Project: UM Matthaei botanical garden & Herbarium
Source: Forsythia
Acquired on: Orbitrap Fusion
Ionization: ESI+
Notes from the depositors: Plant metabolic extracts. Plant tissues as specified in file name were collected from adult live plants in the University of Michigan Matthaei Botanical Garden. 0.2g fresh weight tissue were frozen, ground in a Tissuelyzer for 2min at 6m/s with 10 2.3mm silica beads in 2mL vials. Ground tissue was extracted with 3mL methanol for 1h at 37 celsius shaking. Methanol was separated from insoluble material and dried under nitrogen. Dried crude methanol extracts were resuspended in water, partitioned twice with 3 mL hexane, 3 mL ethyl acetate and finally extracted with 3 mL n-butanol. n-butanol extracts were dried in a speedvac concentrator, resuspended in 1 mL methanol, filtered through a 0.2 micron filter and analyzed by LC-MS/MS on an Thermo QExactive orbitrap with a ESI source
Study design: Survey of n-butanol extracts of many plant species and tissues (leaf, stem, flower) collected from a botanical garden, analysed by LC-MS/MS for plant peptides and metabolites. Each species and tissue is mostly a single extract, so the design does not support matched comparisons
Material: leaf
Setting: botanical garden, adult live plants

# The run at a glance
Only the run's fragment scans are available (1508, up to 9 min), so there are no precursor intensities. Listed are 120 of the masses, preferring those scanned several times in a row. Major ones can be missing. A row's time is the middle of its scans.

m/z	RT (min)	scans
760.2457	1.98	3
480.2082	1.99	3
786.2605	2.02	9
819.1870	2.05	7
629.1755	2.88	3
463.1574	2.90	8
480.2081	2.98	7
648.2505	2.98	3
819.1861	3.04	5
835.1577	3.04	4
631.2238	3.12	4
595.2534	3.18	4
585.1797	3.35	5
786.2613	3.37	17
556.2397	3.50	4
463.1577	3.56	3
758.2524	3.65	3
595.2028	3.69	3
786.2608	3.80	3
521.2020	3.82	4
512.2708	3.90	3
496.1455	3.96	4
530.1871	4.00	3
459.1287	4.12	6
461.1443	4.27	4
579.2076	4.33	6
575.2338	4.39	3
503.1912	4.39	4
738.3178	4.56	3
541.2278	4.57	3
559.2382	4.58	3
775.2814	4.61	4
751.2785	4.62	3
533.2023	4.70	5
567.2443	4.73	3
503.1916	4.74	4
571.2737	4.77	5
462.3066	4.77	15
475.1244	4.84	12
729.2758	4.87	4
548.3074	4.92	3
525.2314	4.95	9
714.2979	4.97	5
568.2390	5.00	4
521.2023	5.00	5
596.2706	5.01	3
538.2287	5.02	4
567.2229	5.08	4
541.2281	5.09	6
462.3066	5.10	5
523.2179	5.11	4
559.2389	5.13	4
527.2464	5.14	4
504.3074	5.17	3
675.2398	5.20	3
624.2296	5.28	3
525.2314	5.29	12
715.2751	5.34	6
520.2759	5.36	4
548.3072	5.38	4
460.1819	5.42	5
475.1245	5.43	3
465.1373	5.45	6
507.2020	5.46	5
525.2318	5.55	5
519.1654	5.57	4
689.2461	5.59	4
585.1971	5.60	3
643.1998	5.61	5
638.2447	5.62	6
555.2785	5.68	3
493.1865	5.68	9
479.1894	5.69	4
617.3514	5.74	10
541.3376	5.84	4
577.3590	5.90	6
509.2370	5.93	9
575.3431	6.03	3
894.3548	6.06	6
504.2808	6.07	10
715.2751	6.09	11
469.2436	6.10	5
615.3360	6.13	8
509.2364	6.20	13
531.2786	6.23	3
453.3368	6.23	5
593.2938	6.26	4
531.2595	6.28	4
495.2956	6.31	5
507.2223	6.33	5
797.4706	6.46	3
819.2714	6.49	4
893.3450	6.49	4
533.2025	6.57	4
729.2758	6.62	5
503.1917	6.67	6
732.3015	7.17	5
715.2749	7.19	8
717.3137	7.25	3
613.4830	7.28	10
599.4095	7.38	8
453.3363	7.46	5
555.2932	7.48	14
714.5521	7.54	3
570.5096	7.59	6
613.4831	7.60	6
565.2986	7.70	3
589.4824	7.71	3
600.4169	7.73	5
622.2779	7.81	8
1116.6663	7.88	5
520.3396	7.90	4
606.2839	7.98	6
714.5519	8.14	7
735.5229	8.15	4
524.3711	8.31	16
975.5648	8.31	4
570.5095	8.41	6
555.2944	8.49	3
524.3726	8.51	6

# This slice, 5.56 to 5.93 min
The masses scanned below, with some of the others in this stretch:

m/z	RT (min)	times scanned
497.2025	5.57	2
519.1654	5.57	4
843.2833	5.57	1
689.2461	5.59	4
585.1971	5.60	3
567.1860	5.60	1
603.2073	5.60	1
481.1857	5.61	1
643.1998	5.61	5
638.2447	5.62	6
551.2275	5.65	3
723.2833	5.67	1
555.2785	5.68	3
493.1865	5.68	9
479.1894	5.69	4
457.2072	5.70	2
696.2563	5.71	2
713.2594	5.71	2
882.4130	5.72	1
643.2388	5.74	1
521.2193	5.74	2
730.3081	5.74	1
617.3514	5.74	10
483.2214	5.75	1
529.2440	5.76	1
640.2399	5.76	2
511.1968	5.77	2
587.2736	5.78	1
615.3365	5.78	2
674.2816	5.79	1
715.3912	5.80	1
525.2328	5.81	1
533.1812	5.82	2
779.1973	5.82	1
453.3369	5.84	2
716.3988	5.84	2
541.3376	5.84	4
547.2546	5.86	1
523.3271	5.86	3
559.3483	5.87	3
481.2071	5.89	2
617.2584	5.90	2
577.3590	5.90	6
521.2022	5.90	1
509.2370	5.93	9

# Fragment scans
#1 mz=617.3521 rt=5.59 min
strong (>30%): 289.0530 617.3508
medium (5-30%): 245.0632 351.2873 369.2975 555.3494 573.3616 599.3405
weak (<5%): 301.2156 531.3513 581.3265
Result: Likely formula C29H54O12 ([M+Na]+, ion C29H54NaO12+).
Fragment ions:
617.3508 = C29H54NaO12+ precursor
599.3405 = C29H52NaO11+ (loss of H2O)
573.3616 = C28H54NaO10+ (loss of CO2)
531.3513 = C26H52NaO9+ (loss of C3H2O3)
369.2975 = C20H42NaO4+
351.2873 = C20H40NaO3+
301.2156 = C18H30NaO2+
289.0530 = C9H14NaO9+
245.0632 = C8H14NaO7+

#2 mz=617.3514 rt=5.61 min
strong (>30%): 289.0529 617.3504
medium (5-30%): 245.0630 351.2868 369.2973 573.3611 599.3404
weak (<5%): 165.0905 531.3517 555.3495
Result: Likely formula C29H54O12 ([M+Na]+, ion C29H54NaO12+).
Fragment ions:
617.3504 = C29H54NaO12+ precursor
599.3404 = C29H52NaO11+ (loss of H2O)
573.3611 = C28H54NaO10+ (loss of CO2)
531.3517 = C26H52NaO9+ (loss of C3H2O3)
369.2973 = C20H42NaO4+
351.2868 = C20H40NaO3+
289.0529 = C9H14NaO9+
245.0630 = C8H14NaO7+
165.0905 = C10H13O2+

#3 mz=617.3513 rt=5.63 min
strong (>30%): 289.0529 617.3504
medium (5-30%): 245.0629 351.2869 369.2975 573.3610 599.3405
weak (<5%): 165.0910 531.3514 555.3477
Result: Likely formula C29H54O12 ([M+Na]+, ion C29H54NaO12+).
Fragment ions:
617.3504 = C29H54NaO12+ precursor
599.3405 = C29H52NaO11+ (loss of H2O)
573.3610 = C28H54NaO10+ (loss of CO2)
531.3514 = C26H52NaO9+ (loss of C3H2O3)
369.2975 = C20H42NaO4+
351.2869 = C20H40NaO3+
289.0529 = C9H14NaO9+
165.0910 = C10H13O2+

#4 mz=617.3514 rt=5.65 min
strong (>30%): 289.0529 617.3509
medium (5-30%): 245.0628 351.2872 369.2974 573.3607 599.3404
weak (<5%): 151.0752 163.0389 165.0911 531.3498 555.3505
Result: Likely formula C29H54O12 ([M+Na]+, ion C29H54NaO12+).
Fragment ions:
617.3509 = C29H54NaO12+ precursor
599.3404 = C29H52NaO11+ (loss of H2O)
573.3607 = C28H54NaO10+ (loss of CO2)
555.3505 = C28H52NaO9+ (loss of CH2O3)
369.2974 = C20H42NaO4+
351.2872 = C20H40NaO3+
289.0529 = C9H14NaO9+
165.0911 = C10H13O2+
163.0389 = C9H7O3+
151.0752 = C9H11O2+

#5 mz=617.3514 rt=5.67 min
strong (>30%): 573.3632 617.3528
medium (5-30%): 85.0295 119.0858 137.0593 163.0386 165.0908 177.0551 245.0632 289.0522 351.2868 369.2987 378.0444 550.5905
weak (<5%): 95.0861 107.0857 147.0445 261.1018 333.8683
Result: Likely formula C29H54O12 ([M+Na]+, ion C29H54NaO12+). A better scan would help confirm this.
Fragment ions:
617.3528 = C29H54NaO12+ precursor
573.3632 = C28H54NaO10+ (loss of CO2)
369.2987 = C20H42NaO4+
351.2868 = C20H40NaO3+
245.0632 = C8H14NaO7+
177.0551 = C10H9O3+
165.0908 = C10H13O2+
163.0386 = C9H7O3+
147.0445 = C9H7O2+
137.0593 = C8H9O2+
119.0858 = C9H11+
107.0857 = C8H11+
95.0861 = C7H11+
85.0295 = C4H5O2+

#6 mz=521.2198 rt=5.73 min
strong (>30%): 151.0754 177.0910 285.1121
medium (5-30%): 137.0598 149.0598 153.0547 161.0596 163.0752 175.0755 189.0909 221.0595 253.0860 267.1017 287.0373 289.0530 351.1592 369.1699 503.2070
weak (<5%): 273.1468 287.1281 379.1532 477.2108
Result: Likely formula C30H32O8 ([M+H]+, ion C30H33O8+).
Fragment ions:
503.2070 = C30H31O7+ (loss of H2O)
369.1699 = C22H25O5+ (loss of C8H8O3)
351.1592 = C22H23O4+ (loss of C8H10O4)
287.1281 = C17H19O4+
285.1121 = C17H17O4+
267.1017 = C17H15O3+
253.0860 = C16H13O3+
221.0595 = C15H9O2+
189.0909 = C12H13O2+
177.0910 = C11H13O2+
175.0755 = C11H11O2+
163.0752 = C10H11O2+
161.0596 = C10H9O2+
153.0547 = C8H9O3+
151.0754 = C9H11O2+
149.0598 = C9H9O2+
137.0598 = C8H9O2+

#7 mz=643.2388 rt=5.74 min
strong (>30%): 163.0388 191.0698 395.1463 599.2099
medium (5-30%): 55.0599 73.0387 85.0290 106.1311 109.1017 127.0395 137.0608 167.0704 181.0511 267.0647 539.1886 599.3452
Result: Fragments with one fitting formula: 127.0395 C6H7O3+, 109.1017 C8H13+, 85.0290 C4H5O2+.

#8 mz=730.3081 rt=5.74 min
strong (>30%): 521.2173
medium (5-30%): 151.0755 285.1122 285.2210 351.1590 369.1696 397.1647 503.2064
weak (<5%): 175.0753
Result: Likely formula C37H44O14 ([M+NH4]+, ion C37H48NO14+). Likely class: 2-arylbenzofuran flavonoids.
Fragment ions:
521.2173 = C30H33O8+
503.2064 = C30H31O7+
397.1647 = C23H25O6+
369.1696 = C22H25O5+
351.1590 = C22H23O4+
285.1122 = C17H17O4+
175.0753 = C11H11O2+
151.0755 = C9H11O2+

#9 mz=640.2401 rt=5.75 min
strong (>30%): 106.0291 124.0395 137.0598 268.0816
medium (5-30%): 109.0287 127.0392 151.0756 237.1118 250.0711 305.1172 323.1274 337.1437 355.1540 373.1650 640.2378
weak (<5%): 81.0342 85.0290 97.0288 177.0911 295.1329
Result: Fragments with one fitting formula: 127.0392 C6H7O3+, 124.0395 C6H6NO2+, 109.0287 C6H5O2+. Formula candidates: C33H38NO12+, score 0.41.

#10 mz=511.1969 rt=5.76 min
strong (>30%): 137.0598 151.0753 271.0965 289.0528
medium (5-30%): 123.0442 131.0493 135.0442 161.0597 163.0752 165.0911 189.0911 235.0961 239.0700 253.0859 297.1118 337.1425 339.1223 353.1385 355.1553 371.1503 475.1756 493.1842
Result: Ion formula probably C28H31O9+.
Fragment ions:
475.1756 = C28H27O7+ (loss of 2 H2O)
371.1503 = C21H23O6+ (loss of C7H8O3)
355.1553 = C21H23O5+ (loss of C7H8O4)
353.1385 = C21H21O5+ (loss of C7H10O4)
271.0965 = C16H15O4+
253.0859 = C16H13O3+
239.0700 = C15H11O3+
189.0911 = C12H13O2+
165.0911 = C10H13O2+
163.0752 = C10H11O2+
161.0597 = C10H9O2+
151.0753 = C9H11O2+
137.0598 = C8H9O2+
135.0442 = C8H7O2+
131.0493 = C9H7O+
123.0442 = C7H7O2+

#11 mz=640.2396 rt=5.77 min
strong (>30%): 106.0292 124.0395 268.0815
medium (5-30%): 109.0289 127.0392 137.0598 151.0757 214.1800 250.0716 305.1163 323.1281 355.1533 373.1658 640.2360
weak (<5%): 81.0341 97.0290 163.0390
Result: Fragments with one fitting formula: 127.0392 C6H7O3+, 124.0395 C6H6NO2+, 109.0289 C6H5O2+.

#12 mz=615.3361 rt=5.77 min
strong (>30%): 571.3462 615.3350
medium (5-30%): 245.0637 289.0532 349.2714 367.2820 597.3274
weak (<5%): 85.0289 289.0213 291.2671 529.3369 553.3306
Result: Likely formula C29H52O12 ([M+Na]+, ion C29H52NaO12+).
Fragment ions:
615.3350 = C29H52NaO12+ precursor
597.3274 = C29H50NaO11+ (loss of H2O)
571.3462 = C28H52NaO10+ (loss of CO2)
529.3369 = C26H50NaO9+ (loss of C3H2O3)
367.2820 = C20H40NaO4+
349.2714 = C20H38NaO3+
291.2671 = C18H36NaO+
289.0532 = C9H14NaO9+
245.0637 = C8H14NaO7+
85.0289 = C4H5O2+

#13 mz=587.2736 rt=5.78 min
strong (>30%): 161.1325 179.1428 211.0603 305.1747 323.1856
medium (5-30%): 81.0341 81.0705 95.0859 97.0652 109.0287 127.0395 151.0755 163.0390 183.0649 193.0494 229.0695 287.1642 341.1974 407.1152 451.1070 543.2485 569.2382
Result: Fragments with one fitting formula: 161.1325 C12H17+, 127.0395 C6H7O3+, 109.0287 C6H5O2+, 97.0652 C6H9O+, 95.0859 C7H11+, 81.0705 C6H9+, 81.0341 C5H5O+.

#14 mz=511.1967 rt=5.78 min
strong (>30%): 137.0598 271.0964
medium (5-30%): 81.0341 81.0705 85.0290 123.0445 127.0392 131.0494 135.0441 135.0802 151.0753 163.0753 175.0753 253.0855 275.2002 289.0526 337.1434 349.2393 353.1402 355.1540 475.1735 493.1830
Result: Ion formula probably C28H31O9+.
Fragment ions:
355.1540 = C21H23O5+ (loss of C7H8O4)
353.1402 = C21H21O5+ (loss of C7H10O4)
337.1434 = C21H21O4+ (loss of C7H10O5)
271.0964 = C16H15O4+
175.0753 = C11H11O2+
163.0753 = C10H11O2+
151.0753 = C9H11O2+
137.0598 = C8H9O2+
135.0802 = C9H11O+
135.0441 = C8H7O2+
131.0494 = C9H7O+
127.0392 = C6H7O3+
123.0445 = C7H7O2+
85.0290 = C4H5O2+
81.0705 = C6H9+
81.0341 = C5H5O+

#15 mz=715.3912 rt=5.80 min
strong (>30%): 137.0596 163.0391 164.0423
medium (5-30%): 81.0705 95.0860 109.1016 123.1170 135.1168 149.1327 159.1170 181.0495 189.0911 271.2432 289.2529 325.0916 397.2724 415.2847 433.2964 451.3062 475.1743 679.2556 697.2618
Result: Fragments with one fitting formula: 159.1170 C12H15+, 149.1327 C11H17+, 135.1168 C10H15+, 123.1170 C9H15+, 109.1016 C8H13+, 95.0860 C7H11+, 81.0705 C6H9+.

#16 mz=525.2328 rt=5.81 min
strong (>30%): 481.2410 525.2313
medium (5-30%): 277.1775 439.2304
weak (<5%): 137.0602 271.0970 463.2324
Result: Likely formula C24H38O11 ([M+Na]+, ion C24H38NaO11+).
Fragment ions:
525.2313 = C24H38NaO11+ precursor
481.2410 = C23H38NaO9+ (loss of CO2)
463.2324 = C23H36NaO8+ (loss of CH2O3)
439.2304 = C21H36NaO8+ (loss of C3H2O3)
277.1775 = C15H26NaO3+
271.0970 = C16H15O4+
137.0602 = C8H9O2+

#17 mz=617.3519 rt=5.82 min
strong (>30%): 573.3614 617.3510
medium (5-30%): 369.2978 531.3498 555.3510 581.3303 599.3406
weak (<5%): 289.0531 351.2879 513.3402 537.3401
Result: Likely formula C29H54O12 ([M+Na]+, ion C29H54NaO12+).
Fragment ions:
617.3510 = C29H54NaO12+ precursor
599.3406 = C29H52NaO11+ (loss of H2O)
573.3614 = C28H54NaO10+ (loss of CO2)
555.3510 = C28H52NaO9+ (loss of CH2O3)
537.3401 = C28H50NaO8+ (loss of CH4O4)
513.3402 = C26H50NaO8+ (loss of C3H4O4)
369.2978 = C20H42NaO4+
351.2879 = C20H40NaO3+
289.0531 = C9H14NaO9+

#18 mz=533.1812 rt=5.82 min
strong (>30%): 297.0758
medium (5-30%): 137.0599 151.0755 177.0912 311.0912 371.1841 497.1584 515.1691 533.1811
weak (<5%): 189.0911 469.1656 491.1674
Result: Likely formula C30H28O9 ([M+H]+, ion C30H29O9+).
Fragment ions:
533.1811 = C30H29O9+ precursor
469.1656 = C29H25O6+ (loss of CH2O2 + H2O)
311.0912 = C18H15O5+
297.0758 = C17H13O5+
189.0911 = C12H13O2+
177.0912 = C11H13O2+
151.0755 = C9H11O2+
137.0599 = C8H9O2+

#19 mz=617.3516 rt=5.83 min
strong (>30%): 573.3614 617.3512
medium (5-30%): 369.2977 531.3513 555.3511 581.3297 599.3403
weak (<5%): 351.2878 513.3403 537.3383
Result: Likely formula C29H54O12 ([M+Na]+, ion C29H54NaO12+). A better scan would help confirm this.
Fragment ions:
617.3512 = C29H54NaO12+ precursor
599.3403 = C29H52NaO11+ (loss of H2O)
573.3614 = C28H54NaO10+ (loss of CO2)
555.3511 = C28H52NaO9+ (loss of CH2O3)
531.3513 = C26H52NaO9+ (loss of C3H2O3)
513.3403 = C26H50NaO8+ (loss of C3H4O4)
369.2977 = C20H42NaO4+
351.2878 = C20H40NaO3+

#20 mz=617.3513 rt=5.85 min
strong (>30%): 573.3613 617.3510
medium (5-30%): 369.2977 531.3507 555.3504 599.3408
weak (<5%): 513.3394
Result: Likely formula C29H54O12 ([M+Na]+, ion C29H54NaO12+).
Fragment ions:
617.3510 = C29H54NaO12+ precursor
599.3408 = C29H52NaO11+ (loss of H2O)
573.3613 = C28H54NaO10+ (loss of CO2)
555.3504 = C28H52NaO9+ (loss of CH2O3)
531.3507 = C26H52NaO9+ (loss of C3H2O3)
513.3394 = C26H50NaO8+ (loss of C3H4O4)
369.2977 = C20H42NaO4+

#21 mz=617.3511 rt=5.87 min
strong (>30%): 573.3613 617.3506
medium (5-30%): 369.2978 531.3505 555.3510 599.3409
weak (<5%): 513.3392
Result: Likely formula C29H54O12 ([M+Na]+, ion C29H54NaO12+).
Fragment ions:
617.3506 = C29H54NaO12+ precursor
599.3409 = C29H52NaO11+ (loss of H2O)
573.3613 = C28H54NaO10+ (loss of CO2)
555.3510 = C28H52NaO9+ (loss of CH2O3)
531.3505 = C26H52NaO9+ (loss of C3H2O3)
369.2978 = C20H42NaO4+

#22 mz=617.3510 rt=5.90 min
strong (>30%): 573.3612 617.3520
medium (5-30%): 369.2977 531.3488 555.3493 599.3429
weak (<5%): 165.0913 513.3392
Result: Likely formula C29H54O12 ([M+Na]+, ion C29H54NaO12+).
Fragment ions:
617.3520 = C29H54NaO12+ precursor
599.3429 = C29H52NaO11+ (loss of H2O)
573.3612 = C28H54NaO10+ (loss of CO2)
369.2977 = C20H42NaO4+
165.0913 = C10H13O2+

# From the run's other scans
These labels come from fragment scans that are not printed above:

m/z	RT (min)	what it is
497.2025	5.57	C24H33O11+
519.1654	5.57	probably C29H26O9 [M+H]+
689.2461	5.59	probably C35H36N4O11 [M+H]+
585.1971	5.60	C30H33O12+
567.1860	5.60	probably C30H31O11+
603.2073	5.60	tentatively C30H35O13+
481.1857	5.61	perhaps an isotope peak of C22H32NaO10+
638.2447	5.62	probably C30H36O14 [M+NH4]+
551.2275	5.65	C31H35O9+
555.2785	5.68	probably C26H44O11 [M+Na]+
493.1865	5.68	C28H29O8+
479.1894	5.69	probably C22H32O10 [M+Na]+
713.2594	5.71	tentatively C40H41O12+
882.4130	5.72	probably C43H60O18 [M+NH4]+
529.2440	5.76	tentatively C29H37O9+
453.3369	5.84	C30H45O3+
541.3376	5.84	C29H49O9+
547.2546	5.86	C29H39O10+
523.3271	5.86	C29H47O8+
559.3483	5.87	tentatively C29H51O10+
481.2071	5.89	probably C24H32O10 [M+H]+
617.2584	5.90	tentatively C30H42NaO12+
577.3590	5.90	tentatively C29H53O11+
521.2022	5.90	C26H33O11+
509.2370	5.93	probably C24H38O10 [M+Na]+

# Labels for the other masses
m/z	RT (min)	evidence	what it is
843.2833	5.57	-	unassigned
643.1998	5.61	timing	probably [M+Na]+ of the molecule that gives 638.2447 (C30H36O14)
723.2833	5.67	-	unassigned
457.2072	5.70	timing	probably [M+H]+ of the molecule that gives 479.1894 (C22H32O10)
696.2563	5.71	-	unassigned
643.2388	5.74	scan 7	unassigned
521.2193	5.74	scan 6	probably C30H32O8 [M+H]+
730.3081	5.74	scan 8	probably C37H44O14 [M+NH4]+
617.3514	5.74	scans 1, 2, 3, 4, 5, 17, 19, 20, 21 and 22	probably C29H54O12 [M+Na]+
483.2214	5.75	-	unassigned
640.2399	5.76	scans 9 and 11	unassigned
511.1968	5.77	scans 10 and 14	tentatively C28H31O9+
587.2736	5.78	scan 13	unassigned
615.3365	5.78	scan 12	probably C29H52O12 [M+Na]+
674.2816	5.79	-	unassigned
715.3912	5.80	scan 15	unassigned
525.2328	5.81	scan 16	probably C24H38O11 [M+Na]+
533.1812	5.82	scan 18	probably C30H28O9 [M+H]+
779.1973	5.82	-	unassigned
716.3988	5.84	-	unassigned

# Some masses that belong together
- At 5.62 min, 2 masses probably come from one molecule, C30H36O14: 638.2447 [M+NH4]+ and 643.1998 [M+Na]+.
- At 5.69 min, 2 masses probably come from one molecule, C22H32O10: 479.1894 [M+Na]+ and 457.2072 [M+H]+.